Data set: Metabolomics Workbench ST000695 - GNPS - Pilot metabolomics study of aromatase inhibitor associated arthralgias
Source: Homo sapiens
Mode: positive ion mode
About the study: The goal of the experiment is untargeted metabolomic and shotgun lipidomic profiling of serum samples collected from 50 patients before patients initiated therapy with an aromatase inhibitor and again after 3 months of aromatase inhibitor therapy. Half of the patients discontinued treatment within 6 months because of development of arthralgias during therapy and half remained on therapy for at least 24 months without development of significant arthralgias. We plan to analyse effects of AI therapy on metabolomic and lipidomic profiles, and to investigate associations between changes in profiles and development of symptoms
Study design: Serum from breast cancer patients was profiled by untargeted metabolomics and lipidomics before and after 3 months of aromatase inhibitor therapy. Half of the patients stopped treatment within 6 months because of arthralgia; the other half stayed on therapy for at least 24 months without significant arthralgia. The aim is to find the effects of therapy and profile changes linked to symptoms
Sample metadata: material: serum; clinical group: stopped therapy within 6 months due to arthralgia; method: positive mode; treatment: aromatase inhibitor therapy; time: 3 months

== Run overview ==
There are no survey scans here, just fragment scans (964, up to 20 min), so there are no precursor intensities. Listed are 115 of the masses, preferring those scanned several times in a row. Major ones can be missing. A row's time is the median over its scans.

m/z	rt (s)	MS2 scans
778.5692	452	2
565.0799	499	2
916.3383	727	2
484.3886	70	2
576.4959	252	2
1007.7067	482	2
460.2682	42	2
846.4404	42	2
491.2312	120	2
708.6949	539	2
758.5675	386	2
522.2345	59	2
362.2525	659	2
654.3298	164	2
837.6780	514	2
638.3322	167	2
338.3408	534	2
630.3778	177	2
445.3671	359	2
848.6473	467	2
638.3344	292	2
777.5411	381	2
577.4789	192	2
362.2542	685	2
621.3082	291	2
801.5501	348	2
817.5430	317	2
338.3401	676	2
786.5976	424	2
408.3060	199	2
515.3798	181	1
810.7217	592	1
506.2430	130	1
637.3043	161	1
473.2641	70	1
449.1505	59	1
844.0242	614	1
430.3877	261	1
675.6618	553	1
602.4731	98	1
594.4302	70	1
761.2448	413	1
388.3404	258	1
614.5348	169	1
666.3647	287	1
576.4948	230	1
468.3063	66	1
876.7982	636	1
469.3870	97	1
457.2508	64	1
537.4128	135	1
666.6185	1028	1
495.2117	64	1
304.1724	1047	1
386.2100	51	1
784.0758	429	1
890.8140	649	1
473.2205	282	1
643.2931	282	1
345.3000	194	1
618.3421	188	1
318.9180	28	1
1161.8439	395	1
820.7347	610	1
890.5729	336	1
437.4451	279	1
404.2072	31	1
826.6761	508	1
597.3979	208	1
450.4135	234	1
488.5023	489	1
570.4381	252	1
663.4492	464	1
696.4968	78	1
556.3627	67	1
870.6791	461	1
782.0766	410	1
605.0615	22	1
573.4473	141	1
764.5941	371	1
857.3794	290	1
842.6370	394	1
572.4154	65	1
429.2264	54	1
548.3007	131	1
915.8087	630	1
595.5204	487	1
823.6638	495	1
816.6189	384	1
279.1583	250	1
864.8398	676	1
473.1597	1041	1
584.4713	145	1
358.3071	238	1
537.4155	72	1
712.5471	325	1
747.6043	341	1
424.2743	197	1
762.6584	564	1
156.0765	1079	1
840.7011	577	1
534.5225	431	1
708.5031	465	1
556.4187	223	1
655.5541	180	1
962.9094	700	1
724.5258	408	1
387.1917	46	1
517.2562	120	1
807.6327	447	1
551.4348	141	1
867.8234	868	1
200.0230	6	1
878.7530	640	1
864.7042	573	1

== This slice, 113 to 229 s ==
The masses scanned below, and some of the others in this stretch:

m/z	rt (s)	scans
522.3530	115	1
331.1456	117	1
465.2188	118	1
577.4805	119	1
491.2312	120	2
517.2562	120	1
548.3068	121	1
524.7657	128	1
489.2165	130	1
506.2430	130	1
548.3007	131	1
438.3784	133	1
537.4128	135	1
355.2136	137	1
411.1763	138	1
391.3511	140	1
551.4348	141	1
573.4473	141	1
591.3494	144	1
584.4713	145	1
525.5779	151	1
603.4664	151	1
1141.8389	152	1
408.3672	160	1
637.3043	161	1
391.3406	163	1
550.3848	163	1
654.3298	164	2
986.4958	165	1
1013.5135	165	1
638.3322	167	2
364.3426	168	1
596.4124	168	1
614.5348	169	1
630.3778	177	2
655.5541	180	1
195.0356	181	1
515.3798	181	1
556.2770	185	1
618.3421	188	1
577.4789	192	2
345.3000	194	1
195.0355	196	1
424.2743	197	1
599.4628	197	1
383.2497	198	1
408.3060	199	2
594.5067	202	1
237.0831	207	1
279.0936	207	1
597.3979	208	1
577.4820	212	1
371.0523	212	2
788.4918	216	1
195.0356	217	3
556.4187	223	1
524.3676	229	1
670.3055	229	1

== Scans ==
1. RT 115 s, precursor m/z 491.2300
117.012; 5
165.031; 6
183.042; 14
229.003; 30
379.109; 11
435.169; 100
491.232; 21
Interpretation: Best ion formula, uncertain: C23H41O7P2+. Confidence 0.59. Class: Benzene and substituted derivatives.
Fragment ions: 165.031: C5H10O4P+; 229.003: C5H11O6P2+; 379.109: C15H25O7P2+; 435.169: C19H33O7P2+; 491.232: precursor

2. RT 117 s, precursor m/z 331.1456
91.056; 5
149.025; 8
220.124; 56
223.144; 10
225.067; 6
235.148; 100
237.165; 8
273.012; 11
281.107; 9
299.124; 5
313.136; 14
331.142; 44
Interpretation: Mass differences fit H2O to 313.136. Ranked ion formulas (unconfirmed): C18H23N2O2S+, score 0.55. The first would be C18H22N2O2S as [M+H]+. If C18H23N2O2S+: fragments: 313.136 C18H21N2OS+, 299.124 C17H19N2OS+, 237.165 C18H21+, 235.148 C18H19+, 225.067 C13H9N2O2+, 223.144 C12H19N2O2+. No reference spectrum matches.

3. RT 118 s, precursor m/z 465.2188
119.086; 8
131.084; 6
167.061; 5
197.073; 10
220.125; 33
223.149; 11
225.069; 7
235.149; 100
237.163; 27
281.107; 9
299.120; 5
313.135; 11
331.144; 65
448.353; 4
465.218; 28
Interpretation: By mass alone: 119.086 C9H11+. Ranked ion formulas (unconfirmed): C27H33N2O3S+, score 0.46. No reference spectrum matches.

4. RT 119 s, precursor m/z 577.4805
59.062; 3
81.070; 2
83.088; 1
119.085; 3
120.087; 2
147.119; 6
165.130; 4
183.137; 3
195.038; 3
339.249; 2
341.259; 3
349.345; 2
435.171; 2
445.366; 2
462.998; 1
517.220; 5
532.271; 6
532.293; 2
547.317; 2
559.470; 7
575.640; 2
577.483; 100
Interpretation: Best ion formula, uncertain: C36H65O5+.

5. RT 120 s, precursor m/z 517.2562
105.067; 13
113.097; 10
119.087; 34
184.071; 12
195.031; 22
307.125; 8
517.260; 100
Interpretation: By mass alone: 119.087 C9H11+, 113.097 C7H13O+. Formula: undetermined. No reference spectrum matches.

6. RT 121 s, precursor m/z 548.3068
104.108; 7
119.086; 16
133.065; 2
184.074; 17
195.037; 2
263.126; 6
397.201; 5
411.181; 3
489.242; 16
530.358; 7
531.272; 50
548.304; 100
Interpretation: By mass alone: 119.086 C9H11+, 104.108 C5H14NO+. Formula: undetermined. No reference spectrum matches.

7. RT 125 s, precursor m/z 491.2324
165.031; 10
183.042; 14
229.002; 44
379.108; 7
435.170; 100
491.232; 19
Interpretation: Best ion formula, uncertain: C23H41O7P2+. Confidence 0.59. Class: Benzene and substituted derivatives.
Fragment ions: 165.031: C5H10O4P+; 229.002: C5H11O6P2+; 379.108: C15H25O7P2+; 435.170: C19H33O7P2+; 491.232: precursor

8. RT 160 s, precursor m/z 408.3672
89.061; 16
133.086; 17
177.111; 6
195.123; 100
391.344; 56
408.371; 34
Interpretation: [M+NH4]+ of C22H46O5; a weak lead is 2-[2-[2-(2-tetradecoxyethoxy)ethoxy]ethoxy]ethanol, CCCCCCCCCCCCCCOCCOCCOCCOCCO or something close to it. Confidence 0.51.
Fragment ions: 195.123: C8H19O5+; 391.344: C22H47O5+; 408.371: precursor

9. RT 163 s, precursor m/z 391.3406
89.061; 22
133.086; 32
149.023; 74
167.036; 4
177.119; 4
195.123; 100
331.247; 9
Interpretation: Elutes with scan 8, and together they fit one molecule, C22H46O5, as [M+NH4]+ there and [M+H]+ here. That would make the ion C22H47O5+.
Fragment ions: 195.123: C8H19O5+
Ranked candidates for C22H46O5 [M+H]+: 2-[2-[2-(2-tetradecoxyethoxy)ethoxy]ethoxy]ethanol, CCCCCCCCCCCCCCOCCOCCOCCOCCO (38%); CCCCCCCCCCCCC(C)OCCOCCOCCOCCO (in silico) (3%); other (59%)

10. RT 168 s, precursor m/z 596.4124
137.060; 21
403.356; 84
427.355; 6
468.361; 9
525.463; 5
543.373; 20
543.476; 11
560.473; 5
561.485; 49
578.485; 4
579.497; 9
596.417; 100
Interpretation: C33H58NO8+; most likely C33H54O8 as [M+NH4]+. No structure assigned. Confidence 0.98.
Fragment ions: 137.060: C8H9O2+; 403.356: C27H47O2+; 427.355: C29H47O2+; 468.361: C31H48O3+•; 596.417: precursor

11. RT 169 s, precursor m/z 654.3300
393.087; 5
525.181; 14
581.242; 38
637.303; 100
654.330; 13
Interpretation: [M+NH4]+ of C33H50O8P2; best candidate, uncertain: CC(C)(C)c1ccc(OP2(=O)OCC3(CO2)COP(=O)(Oc2ccc(C(C)(C)C)cc2C(C)(C)C)OC3)c(C(C)(C)C)c1. Confidence 0.63.
Fragment ions: 393.087: C15H23O8P2+; 525.181: C25H35O8P2+; 581.242: C29H43O8P2+; 637.303: C33H51O8P2+; 654.330: precursor
Ranked candidates for C33H50O8P2 [M+NH4]+: CC(C)(C)c1ccc(OP2(=O)OCC3(CO2)COP(=O)(Oc2ccc(C(C)(C)C)cc2C(C)(C)C)OC3)c(C(C)(C)C)c1 (63%); other (37%)

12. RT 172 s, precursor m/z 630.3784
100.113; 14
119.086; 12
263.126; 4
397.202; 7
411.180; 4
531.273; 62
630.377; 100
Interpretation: By mass alone: 119.086 C9H11+, 100.113 C6H14N+. Formula: undetermined. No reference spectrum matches.

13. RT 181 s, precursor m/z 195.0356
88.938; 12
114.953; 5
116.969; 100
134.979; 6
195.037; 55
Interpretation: Reads as inorganic or metal-containing ion. Confidence 0.80.

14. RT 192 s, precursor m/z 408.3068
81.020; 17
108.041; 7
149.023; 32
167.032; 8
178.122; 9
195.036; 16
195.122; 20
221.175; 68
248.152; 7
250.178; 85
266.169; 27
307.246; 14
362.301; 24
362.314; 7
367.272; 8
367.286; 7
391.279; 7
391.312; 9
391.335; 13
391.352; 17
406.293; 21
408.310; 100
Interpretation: Best ion formula, uncertain: C24H42NO4+. This scan alone may not settle the call.

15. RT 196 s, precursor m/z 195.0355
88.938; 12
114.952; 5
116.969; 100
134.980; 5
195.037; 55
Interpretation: Reads as inorganic or metal-containing ion. Confidence 0.80.

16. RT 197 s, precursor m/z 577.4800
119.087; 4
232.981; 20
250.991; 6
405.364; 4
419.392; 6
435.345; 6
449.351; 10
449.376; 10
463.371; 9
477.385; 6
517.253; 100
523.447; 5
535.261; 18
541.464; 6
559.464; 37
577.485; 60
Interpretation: Best ion formula, uncertain: C36H65O5+. This scan alone may not settle the call. Much of the strong signal is not assigned to this ion.

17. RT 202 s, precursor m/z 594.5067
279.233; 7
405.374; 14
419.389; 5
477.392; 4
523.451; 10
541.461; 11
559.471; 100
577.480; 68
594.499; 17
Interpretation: C36H68NO5+; most likely C36H64O5 as [M+NH4]+. No structure assigned. Confidence 0.87.
Fragment ions: 279.233: C18H31O2+; 405.374: C27H49O2+; 419.389: C28H51O2+; 477.392: C30H53O4+; 523.451: C36H59O2+; 541.461: C36H61O3+; 559.471: C36H63O4+; 577.480: C36H65O5+

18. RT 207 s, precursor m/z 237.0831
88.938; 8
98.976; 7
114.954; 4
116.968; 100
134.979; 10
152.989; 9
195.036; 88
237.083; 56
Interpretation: Reads as inorganic or metal-containing ion. Confidence 0.93.

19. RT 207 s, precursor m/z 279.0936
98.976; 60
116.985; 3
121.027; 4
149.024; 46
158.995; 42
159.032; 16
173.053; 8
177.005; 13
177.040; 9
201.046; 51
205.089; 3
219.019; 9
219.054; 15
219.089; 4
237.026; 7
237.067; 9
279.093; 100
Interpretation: Composition C18H16OP+; not identified further. Much of the strong signal is not assigned to this ion.

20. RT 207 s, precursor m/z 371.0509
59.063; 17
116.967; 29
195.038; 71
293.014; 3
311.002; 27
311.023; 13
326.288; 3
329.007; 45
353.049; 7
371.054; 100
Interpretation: Reads as metal adduct ion. This scan alone may not settle the call. Confidence 0.74.

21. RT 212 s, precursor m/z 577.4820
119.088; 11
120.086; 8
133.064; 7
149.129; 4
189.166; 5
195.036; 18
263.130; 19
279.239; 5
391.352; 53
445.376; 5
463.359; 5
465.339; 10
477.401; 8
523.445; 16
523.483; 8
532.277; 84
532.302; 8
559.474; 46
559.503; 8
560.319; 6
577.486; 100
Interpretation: Best ion formula, uncertain: C36H65O5+. This scan alone may not settle the call.

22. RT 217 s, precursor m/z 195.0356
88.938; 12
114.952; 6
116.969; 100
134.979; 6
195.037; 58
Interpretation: Reads as inorganic or metal-containing ion. Confidence 0.80.

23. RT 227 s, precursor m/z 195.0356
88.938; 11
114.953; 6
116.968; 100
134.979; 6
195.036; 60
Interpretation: Reads as inorganic or metal-containing ion. Confidence 0.80.

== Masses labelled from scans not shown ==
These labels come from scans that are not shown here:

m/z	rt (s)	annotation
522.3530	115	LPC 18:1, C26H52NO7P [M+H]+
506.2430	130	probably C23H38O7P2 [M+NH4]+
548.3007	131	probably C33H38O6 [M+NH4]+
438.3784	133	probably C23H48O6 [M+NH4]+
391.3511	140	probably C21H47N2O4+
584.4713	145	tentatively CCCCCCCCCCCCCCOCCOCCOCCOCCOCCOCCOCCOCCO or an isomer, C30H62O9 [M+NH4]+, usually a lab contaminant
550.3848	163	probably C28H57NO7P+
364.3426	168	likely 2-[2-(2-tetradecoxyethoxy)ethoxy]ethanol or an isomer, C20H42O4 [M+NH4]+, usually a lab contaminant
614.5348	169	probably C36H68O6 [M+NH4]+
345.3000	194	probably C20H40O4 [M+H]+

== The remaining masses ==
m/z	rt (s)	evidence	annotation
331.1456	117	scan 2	unlabelled
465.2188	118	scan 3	unlabelled
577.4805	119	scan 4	tentatively C36H65O5+
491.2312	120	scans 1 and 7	tentatively C23H41O7P2+
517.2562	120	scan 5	unlabelled
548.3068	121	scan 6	unlabelled
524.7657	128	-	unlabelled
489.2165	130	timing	probably [M+H]+ of the molecule that gives 506.2430 (C23H38O7P2)
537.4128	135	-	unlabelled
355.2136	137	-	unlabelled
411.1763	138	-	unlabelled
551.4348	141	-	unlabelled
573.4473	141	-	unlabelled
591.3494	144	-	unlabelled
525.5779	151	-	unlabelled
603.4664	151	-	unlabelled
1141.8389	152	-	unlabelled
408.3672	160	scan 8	tentatively 2-[2-[2-(2-tetradecoxyethoxy)ethoxy]ethoxy]ethanol or an isomer, C22H46O5 [M+NH4]+, usually a lab contaminant
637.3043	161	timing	probably [M+H]+ of the molecule that gives 654.3298 (C33H50O8P2), usually a lab contaminant
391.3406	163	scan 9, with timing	probably [M+H]+ of the molecule that gives 408.3672 (C22H46O5), usually a lab contaminant
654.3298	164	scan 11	tentatively CC(C)(C)c1ccc(OP2(=O)OCC3(CO2)COP(=O)(Oc2ccc(C(C)(C)C)cc2C(C)(C)C)OC3)c(C(C)(C)C)c1, C33H50O8P2 [M+NH4]+, usually a lab contaminant
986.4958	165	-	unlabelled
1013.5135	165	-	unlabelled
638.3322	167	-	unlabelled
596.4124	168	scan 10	probably C33H54O8 [M+NH4]+
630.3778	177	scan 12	unlabelled
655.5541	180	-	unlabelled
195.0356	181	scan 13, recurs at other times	probably an inorganic or metal-containing ion (perhaps background, or a peak's tail)
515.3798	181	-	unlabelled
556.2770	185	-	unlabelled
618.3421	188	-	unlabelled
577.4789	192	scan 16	tentatively C36H65O5+ (the spectrum may be mixed)
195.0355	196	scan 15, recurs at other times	probably an inorganic or metal-containing ion (perhaps background, or a peak's tail)
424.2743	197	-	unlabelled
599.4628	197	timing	probably [M+Na]+ of the molecule that gives 594.5067 (C36H64O5)
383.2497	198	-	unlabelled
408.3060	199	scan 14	tentatively C24H42NO4+
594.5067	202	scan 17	probably C36H64O5 [M+NH4]+
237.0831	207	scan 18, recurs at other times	probably an inorganic or metal-containing ion (perhaps background, or a peak's tail)
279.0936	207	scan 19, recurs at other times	probably C18H16OP+ (the spectrum may be mixed) (perhaps background, or a peak's tail)
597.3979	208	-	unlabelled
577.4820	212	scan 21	tentatively C36H65O5+
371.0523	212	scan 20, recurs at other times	probably a metal adduct ion (perhaps background, or a peak's tail)
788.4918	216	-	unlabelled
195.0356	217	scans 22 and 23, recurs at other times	probably an inorganic or metal-containing ion (perhaps background, or a peak's tail)
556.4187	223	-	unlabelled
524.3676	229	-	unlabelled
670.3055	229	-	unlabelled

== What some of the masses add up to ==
- At 130 s, 2 masses probably come from one molecule, C23H38O7P2: 506.2430 [M+NH4]+ and 489.2165 [M+H]+.
- At 160 s, 2 masses probably come from one molecule, tentatively 2-[2-[2-(2-tetradecoxyethoxy)ethoxy]ethoxy]ethanol or an isomer (C22H46O5), usually a lab contaminant: 408.3672 [M+NH4]+ and 391.3406 [M+H]+.
- At 164 s, 2 masses probably come from one molecule, tentatively CC(C)(C)c1ccc(OP2(=O)OCC3(CO2)COP(=O)(Oc2ccc(C(C)(C)C)cc2C(C)(C)C)OC3)c(C(C)(C)C)c1 (C33H50O8P2), usually a lab contaminant: 654.3298 [M+NH4]+ and 637.3043 [M+H]+.
- At 202 s, 2 masses probably come from one molecule, C36H64O5: 594.5067 [M+NH4]+ and 599.4628 [M+Na]+.